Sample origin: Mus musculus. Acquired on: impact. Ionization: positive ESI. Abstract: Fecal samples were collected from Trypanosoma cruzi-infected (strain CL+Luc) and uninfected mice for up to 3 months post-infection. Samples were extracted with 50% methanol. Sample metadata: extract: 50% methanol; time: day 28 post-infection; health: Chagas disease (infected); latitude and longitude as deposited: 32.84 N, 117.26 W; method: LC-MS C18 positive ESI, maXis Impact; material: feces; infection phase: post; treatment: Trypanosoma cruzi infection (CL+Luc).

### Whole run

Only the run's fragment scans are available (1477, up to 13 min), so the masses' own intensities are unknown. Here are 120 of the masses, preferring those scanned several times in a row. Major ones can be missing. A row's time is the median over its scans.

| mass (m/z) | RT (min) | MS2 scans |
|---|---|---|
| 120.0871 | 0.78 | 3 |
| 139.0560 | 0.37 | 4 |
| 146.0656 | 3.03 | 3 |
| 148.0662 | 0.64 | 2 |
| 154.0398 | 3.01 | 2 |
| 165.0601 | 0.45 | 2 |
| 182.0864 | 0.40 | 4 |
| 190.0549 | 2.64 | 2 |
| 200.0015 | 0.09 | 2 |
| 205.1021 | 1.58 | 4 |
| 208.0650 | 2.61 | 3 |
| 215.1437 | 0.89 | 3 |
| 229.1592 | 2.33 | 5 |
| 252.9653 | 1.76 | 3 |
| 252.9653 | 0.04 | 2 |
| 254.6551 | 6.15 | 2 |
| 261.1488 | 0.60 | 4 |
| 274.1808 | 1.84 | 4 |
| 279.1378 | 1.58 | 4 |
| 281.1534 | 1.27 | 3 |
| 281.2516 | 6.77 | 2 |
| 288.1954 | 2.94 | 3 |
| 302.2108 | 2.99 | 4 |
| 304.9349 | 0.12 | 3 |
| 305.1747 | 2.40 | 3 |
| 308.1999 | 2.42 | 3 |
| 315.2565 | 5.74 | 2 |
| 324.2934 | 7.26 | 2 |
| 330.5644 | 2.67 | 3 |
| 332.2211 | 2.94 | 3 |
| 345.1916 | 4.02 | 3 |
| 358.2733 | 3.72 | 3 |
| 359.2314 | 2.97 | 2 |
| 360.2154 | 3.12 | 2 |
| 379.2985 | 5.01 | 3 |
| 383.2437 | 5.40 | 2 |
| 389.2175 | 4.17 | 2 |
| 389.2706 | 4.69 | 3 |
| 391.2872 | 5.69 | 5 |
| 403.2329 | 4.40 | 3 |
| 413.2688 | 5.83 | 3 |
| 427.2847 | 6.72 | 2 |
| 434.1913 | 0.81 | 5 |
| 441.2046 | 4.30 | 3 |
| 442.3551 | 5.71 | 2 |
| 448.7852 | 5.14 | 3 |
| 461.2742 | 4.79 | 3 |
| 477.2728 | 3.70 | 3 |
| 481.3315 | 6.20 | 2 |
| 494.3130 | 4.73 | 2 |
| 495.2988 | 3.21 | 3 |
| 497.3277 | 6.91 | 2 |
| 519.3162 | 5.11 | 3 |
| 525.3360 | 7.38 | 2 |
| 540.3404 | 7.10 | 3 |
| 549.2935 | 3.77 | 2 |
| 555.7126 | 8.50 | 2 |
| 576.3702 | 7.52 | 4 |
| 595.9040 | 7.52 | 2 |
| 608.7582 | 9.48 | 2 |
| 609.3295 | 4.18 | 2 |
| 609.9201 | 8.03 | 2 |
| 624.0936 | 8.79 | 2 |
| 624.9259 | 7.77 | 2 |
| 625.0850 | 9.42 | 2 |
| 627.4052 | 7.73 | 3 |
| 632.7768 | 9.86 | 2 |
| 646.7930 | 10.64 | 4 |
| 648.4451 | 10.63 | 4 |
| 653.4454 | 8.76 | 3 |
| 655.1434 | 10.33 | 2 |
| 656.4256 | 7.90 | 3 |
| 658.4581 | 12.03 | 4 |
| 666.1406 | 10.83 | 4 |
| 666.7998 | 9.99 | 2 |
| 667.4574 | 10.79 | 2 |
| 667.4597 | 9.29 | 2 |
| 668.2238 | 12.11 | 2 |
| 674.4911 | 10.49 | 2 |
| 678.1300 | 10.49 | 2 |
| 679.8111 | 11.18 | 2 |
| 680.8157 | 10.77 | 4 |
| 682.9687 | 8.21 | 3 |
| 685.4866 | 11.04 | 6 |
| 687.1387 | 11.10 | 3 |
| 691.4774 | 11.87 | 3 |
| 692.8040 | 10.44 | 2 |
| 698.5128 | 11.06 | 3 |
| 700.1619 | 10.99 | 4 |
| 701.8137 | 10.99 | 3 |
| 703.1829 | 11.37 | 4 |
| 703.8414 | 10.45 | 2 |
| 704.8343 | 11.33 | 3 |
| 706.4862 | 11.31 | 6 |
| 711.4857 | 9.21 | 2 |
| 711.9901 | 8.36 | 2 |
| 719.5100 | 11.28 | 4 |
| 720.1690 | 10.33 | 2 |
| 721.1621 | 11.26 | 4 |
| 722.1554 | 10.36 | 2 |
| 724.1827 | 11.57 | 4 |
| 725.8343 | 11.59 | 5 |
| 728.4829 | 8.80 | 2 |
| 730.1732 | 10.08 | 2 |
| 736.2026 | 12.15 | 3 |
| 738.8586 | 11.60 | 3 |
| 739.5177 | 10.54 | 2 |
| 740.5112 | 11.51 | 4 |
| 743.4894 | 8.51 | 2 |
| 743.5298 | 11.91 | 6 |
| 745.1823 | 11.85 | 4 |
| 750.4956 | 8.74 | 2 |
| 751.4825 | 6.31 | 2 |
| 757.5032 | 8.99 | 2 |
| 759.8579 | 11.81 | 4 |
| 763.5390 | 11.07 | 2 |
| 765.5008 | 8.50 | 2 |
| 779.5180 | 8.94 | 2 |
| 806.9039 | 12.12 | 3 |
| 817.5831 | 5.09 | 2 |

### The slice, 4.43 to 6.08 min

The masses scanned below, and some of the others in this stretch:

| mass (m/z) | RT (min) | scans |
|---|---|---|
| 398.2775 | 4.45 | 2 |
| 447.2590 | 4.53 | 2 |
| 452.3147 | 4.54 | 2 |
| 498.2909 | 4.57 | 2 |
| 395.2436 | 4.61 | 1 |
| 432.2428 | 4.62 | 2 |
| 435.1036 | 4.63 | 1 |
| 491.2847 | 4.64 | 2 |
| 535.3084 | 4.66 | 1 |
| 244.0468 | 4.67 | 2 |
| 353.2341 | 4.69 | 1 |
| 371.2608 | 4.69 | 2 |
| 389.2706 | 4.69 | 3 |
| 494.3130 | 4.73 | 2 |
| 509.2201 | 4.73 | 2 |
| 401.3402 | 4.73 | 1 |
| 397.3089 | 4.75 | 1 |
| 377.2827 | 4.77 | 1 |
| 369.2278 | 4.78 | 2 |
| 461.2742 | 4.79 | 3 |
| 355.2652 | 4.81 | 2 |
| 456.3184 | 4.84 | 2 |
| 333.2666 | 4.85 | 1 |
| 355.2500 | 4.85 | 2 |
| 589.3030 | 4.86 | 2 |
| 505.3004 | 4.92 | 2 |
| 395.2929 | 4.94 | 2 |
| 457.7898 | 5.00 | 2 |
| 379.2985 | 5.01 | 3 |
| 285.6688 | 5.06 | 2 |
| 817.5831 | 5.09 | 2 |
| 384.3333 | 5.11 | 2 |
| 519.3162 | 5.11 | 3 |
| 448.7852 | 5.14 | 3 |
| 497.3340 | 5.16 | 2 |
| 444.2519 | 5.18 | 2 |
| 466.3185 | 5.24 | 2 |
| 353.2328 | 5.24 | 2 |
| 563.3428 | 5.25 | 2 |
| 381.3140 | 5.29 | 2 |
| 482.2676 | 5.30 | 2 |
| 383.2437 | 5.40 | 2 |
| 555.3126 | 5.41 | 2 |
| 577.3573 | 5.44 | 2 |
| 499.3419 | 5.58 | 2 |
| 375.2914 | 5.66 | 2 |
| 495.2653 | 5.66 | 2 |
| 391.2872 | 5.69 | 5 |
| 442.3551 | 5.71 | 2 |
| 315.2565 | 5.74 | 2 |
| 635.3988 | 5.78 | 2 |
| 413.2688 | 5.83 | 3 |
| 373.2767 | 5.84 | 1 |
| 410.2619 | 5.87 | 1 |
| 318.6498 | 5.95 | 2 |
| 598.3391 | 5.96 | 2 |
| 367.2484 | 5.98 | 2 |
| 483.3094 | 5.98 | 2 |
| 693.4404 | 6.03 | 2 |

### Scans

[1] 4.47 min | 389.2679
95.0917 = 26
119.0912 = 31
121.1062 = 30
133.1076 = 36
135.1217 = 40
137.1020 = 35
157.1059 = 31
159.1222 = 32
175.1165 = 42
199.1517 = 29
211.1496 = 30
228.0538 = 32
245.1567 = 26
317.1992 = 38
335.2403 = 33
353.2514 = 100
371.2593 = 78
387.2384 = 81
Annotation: Ion formula probably C24H37O4+. Much of the strong signal is not assigned to this ion.

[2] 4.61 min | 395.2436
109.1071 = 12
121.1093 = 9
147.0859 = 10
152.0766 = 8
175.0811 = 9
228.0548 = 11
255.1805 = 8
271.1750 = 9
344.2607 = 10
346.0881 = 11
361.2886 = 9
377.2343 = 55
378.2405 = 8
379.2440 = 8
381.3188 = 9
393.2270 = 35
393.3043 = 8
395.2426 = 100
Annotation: Ion formula probably C20H36NaO6+. This scan alone may not settle the call.

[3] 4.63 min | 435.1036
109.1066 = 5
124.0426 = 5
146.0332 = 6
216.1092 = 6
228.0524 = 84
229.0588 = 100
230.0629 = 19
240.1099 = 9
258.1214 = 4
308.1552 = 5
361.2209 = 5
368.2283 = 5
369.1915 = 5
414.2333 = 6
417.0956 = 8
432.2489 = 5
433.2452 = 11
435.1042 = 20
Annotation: Tentative formulas, best first: C20H17F2N2O7+ 0.20.

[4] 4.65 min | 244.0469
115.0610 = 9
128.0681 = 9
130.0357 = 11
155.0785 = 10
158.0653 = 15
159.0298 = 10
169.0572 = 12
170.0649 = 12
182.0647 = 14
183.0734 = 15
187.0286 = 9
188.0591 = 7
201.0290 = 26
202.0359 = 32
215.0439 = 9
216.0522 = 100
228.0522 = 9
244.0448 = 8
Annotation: Precursor loses CO to 216.0522, C2H2O to 202.0359. Tentative formulas, best first: C10H14NO2S2+ 0.47.

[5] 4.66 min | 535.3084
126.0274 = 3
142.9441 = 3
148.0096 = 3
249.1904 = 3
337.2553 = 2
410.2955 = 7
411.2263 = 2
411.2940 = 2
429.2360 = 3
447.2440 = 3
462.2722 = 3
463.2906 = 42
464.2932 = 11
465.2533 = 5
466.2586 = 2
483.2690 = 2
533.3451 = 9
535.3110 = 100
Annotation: Likely formula C25H46N2O8S ([M+H]+, ion C25H47N2O8S+). This scan alone may not settle the call.
Structure candidates for C25H46N2O8S [M+H]+, most likely first: C[N+](C)(C)CC(CC(=O)[O-])OC(=O)CCCCCCCC=CCCCCCC(=O)NCCS(=O)(=O)O (in silico): 0.16 | none of these: 0.84
Peak formulas, by exact mass: 535.3110: C25H47N2O8S+ precursor | 465.2533: C22H41O8S+ loss of C3H6N2 | 463.2906: C22H43N2O6S+ loss of C3H4O2 | 447.2440: C22H39O7S+ loss of C3H8N2O | 429.2360: C22H37O6S+ loss of C3H10N2O2 | 411.2263: C22H35O5S+ | 249.1904: C13H29O2S+

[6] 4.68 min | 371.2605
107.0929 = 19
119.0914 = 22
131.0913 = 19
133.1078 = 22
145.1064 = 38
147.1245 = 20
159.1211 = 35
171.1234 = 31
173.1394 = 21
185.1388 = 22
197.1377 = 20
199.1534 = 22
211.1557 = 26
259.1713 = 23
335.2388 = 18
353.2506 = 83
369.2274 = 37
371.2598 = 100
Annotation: Ion formula C24H35O3+; adduct and structure open. Much of the strong signal is not assigned to this ion.

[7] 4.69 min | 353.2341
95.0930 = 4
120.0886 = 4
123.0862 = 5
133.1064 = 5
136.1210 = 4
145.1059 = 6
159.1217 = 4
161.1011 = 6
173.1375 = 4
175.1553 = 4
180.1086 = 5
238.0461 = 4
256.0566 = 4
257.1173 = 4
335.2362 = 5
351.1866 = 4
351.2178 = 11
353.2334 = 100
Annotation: Ion formula C20H33O5+; adduct and structure open. This scan alone may not settle the call.

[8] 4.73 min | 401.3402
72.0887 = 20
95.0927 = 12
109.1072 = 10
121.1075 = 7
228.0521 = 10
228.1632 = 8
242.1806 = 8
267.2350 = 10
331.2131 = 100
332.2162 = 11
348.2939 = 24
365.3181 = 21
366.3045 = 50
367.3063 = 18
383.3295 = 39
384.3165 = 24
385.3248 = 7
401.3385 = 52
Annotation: Likely formula C22H44N2O4 ([M+H]+, ion C22H45N2O4+).
Peak formulas, by exact mass: 401.3385: C22H45N2O4+ precursor | 384.3165: C22H42NO4+ loss of NH3 | 383.3295: C22H43N2O3+ loss of H2O | 366.3045: C22H40NO3+ loss of H2O + NH3 | 365.3181: C22H41N2O2+ loss of 2 H2O | 348.2939: C22H38NO2+ loss of 2 H2O + NH3 | 267.2350: C17H31O2+ loss of C5H14N2O2

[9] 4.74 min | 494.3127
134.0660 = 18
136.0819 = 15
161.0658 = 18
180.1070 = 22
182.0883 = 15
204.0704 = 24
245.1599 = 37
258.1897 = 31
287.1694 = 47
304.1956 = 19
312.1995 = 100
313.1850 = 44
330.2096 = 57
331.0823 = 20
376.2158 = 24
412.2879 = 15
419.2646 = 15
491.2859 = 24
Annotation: Ion formula probably C27H44NO7+. This spectrum alone may not be enough to confirm it.

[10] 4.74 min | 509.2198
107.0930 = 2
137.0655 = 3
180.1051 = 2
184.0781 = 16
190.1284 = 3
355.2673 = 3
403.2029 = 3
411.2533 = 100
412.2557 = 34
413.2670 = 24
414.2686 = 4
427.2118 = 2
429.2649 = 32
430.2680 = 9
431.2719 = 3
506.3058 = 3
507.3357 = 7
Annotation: Likely formula C24H38O8S ([M+Na]+, ion C24H38NaO8S+). This scan alone may not settle the call.
Peak formulas, by exact mass: 429.2649: C24H38NaO5+ loss of SO3 | 413.2670: C24H38NaO4+ loss of O4S | 411.2533: C24H36NaO4+ loss of H2O4S

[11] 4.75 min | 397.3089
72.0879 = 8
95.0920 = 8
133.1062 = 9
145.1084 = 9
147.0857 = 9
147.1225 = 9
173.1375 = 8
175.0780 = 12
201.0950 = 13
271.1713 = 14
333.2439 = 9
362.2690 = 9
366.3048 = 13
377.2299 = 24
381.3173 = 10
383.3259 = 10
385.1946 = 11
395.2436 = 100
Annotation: Ion formula probably C27H41O2+. This scan alone may not settle the call. Much of the strong signal is not assigned to this ion.

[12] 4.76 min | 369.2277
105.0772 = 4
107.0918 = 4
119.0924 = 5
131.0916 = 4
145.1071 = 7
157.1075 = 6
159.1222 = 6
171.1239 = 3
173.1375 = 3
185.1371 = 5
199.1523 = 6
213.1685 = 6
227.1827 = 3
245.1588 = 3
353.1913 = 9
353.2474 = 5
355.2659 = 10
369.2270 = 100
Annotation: Ion formula probably C18H34NaO6+. This ion alone may not settle the call.

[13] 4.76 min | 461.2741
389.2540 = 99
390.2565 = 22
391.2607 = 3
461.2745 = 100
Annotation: Likely formula C21H42O9 ([M+Na]+, ion C21H42NaO9+).
Structure candidates for C21H42O9 [M+Na]+, most likely first: CC(O)COC(C)COC(C)COC(C)COC(C)COC(C)COCCC(=O)O: 0.24 | CC(O)COC(C)COC(C)COC(C)COC(C)COC(C)COC(C)C(=O)O (in silico): 0.11 | none of these: 0.65

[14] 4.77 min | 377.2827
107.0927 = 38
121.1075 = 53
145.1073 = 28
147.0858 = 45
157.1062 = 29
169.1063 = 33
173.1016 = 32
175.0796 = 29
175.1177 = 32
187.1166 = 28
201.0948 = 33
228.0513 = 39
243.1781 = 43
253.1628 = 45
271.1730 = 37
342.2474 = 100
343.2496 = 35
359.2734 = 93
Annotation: Ion formula probably C22H37N2O3+. This scan alone may not settle the call. Much of the strong signal is not assigned to this ion.

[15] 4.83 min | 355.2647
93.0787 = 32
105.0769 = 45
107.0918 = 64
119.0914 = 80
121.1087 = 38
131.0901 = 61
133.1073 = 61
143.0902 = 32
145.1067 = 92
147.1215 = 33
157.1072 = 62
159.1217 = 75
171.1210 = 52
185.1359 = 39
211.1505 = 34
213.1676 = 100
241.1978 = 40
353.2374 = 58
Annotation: Ion formula probably C24H35O2+.

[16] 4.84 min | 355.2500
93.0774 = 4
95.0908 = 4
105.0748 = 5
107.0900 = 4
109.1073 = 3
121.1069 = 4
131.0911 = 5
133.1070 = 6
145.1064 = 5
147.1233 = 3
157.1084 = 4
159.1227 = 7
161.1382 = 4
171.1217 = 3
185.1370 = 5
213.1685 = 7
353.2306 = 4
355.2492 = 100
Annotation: Ion formula C18H36NaO5+; adduct and structure open. This ion alone may not settle the call.

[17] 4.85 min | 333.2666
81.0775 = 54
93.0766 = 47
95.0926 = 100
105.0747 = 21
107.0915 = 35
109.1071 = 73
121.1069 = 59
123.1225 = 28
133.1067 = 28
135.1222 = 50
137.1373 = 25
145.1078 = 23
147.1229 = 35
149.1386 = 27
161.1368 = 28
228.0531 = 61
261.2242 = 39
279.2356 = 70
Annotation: Likely formula C18H36O5 ([M+H]+, ion C18H37O5+). Much of the strong signal is not assigned to this ion.

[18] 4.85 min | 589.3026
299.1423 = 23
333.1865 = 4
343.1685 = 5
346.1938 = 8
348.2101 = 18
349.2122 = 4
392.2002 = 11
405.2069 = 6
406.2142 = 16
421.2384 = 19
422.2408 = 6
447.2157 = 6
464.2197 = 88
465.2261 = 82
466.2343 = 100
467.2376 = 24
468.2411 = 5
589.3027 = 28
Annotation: Likely formula C33H40N4O6 ([M+H]+, ion C33H41N4O6+).
Structure candidates for C33H40N4O6 [M+H]+, most likely first: CC=C1C(=CC2=NC(=Cc3[nH]c(CC4NC(=O)C(CC)=C4C)c(C)c3CCC(=O)O)C(CCC(=O)O)=C2C)NC(=O)C1C (in silico): 0.13 | none of these: 0.87
Peak formulas, by exact mass: 589.3027: C33H41N4O6+ precursor | 466.2343: C26H32N3O5+ loss of C7H9NO | 465.2261: C28H33O6+ loss of C5H8N4 | 464.2197: C26H30N3O5+ loss of C7H11NO | 447.2157: C28H31O5+ loss of C5H10N4O | 406.2142: C24H28N3O3+ loss of C9H13NO3 | 348.2101: C22H26N3O+ | 346.1938: C22H24N3O+ | 333.1865: C23H25O2+

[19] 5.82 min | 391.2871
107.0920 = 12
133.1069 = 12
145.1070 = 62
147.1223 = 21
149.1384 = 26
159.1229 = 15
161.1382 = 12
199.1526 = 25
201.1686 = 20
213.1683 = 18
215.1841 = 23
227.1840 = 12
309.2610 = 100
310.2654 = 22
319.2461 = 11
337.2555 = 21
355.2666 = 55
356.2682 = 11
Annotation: Ion formula C24H39O4+; adduct and structure open. This scan alone may not settle the call. Much of the strong signal is not assigned to this ion.

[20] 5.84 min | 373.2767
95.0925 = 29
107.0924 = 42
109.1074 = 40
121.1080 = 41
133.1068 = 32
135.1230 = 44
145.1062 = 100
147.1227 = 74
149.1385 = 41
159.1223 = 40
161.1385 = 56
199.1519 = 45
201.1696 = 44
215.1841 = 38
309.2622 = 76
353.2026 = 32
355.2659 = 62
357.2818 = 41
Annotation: Ion formula C24H37O3+; adduct and structure open. Much of the strong signal is not assigned to this ion.

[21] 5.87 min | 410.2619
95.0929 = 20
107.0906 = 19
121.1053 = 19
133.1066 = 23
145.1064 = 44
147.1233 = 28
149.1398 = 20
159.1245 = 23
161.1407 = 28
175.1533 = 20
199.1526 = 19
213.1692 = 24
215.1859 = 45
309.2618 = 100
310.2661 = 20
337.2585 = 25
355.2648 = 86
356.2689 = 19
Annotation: Small ions: 161.1407 C6H17N4O+, 149.1398 C5H17N4O+.

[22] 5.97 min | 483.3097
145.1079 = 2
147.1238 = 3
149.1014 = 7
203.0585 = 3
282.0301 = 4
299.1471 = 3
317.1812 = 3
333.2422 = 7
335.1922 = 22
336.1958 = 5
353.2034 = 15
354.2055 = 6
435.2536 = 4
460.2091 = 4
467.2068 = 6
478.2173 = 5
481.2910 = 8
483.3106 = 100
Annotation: Small ions: 147.1238 C5H15N4O+, 145.1079 C5H13N4O+.

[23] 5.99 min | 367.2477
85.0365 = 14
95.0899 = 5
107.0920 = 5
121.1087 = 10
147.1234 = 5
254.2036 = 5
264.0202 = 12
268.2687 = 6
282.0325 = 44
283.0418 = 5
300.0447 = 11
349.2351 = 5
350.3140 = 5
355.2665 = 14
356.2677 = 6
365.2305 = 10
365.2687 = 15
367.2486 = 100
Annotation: Ion formula probably C21H35O5+. This scan alone may not settle the call. Much of the strong signal is not assigned to this ion.

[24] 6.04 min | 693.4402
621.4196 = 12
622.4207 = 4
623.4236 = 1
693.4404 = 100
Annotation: Likely formula C33H66O13 ([M+Na]+, ion C33H66NaO13+). This ion alone may not settle the call.

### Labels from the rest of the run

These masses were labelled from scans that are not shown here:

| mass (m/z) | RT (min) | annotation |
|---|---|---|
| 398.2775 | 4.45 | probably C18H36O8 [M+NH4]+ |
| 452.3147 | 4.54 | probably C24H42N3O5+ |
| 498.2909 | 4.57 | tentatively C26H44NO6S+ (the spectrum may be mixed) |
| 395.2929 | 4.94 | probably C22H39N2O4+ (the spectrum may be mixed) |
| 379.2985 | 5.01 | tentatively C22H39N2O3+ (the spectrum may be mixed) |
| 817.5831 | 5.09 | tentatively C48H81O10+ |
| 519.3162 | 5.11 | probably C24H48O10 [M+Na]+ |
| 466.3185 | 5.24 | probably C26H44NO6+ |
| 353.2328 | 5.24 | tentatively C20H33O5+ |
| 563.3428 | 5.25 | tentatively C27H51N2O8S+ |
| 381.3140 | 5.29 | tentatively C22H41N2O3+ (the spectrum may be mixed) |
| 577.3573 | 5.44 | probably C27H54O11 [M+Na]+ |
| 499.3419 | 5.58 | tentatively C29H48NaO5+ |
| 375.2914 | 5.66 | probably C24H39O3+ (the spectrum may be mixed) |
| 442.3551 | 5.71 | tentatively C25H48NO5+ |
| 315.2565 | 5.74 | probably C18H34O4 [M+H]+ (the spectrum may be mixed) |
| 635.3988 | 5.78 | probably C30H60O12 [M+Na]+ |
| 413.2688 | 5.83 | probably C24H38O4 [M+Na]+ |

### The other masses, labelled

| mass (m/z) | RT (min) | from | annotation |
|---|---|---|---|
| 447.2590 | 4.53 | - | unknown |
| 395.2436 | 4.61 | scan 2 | tentatively C20H36NaO6+ |
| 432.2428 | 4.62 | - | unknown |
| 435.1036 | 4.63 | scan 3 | unknown |
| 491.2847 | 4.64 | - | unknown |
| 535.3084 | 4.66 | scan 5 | probably C25H46N2O8S [M+H]+ |
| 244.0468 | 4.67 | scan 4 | unknown |
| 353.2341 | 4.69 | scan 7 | probably C20H33O5+ |
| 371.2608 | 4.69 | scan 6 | probably C24H35O3+ (the spectrum may be mixed) |
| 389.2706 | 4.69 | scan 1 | tentatively C24H37O4+ (the spectrum may be mixed) |
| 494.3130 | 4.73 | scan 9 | tentatively C27H44NO7+ |
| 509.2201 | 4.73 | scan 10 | probably C24H38O8S [M+Na]+ |
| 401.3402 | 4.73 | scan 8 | probably C22H44N2O4 [M+H]+ |
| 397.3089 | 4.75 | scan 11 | tentatively C27H41O2+ (the spectrum may be mixed) |
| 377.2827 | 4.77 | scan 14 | tentatively C22H37N2O3+ (the spectrum may be mixed) |
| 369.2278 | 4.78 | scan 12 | tentatively C18H34NaO6+ |
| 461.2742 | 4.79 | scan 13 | probably C21H42O9 [M+Na]+ |
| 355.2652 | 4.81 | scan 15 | tentatively C24H35O2+ |
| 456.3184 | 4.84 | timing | probably [M+NH4]+ of the molecule that gives 461.2742 (C21H42O9) |
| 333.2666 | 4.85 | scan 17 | probably C18H36O5 [M+H]+ (the spectrum may be mixed) |
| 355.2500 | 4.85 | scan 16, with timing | probably [M+Na]+ of the molecule that gives 333.2666 (C18H36O5) |
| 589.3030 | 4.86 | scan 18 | probably C33H40N4O6 [M+H]+ |
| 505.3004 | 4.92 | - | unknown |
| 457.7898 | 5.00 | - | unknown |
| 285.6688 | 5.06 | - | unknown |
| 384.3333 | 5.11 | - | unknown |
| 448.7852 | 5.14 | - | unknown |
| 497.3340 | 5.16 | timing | probably [M+H]+ of the molecule that gives 519.3162 (C24H48O10) |
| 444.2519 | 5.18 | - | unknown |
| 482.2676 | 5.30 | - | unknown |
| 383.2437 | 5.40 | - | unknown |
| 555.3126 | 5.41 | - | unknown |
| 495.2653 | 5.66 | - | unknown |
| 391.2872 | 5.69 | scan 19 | probably C24H39O4+ (the spectrum may be mixed) |
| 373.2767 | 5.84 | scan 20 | probably C24H37O3+ (the spectrum may be mixed) |
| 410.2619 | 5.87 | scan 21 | unknown |
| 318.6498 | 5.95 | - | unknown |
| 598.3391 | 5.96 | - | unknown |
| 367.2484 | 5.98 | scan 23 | tentatively C21H35O5+ (the spectrum may be mixed) |
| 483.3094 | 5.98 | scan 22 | unknown |
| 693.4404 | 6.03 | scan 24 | probably C33H66O13 [M+Na]+ |

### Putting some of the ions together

- At 4.79 min, 2 masses probably come from one molecule, C21H42O9: 461.2742 [M+Na]+ and 456.3184 [M+NH4]+.
- At 4.85 min, 2 masses probably come from one molecule, C18H36O5: 333.2666 [M+H]+ and 355.2500 [M+Na]+.
- At 5.11 min, 2 masses probably come from one molecule, C24H48O10: 519.3162 [M+Na]+ and 497.3340 [M+H]+.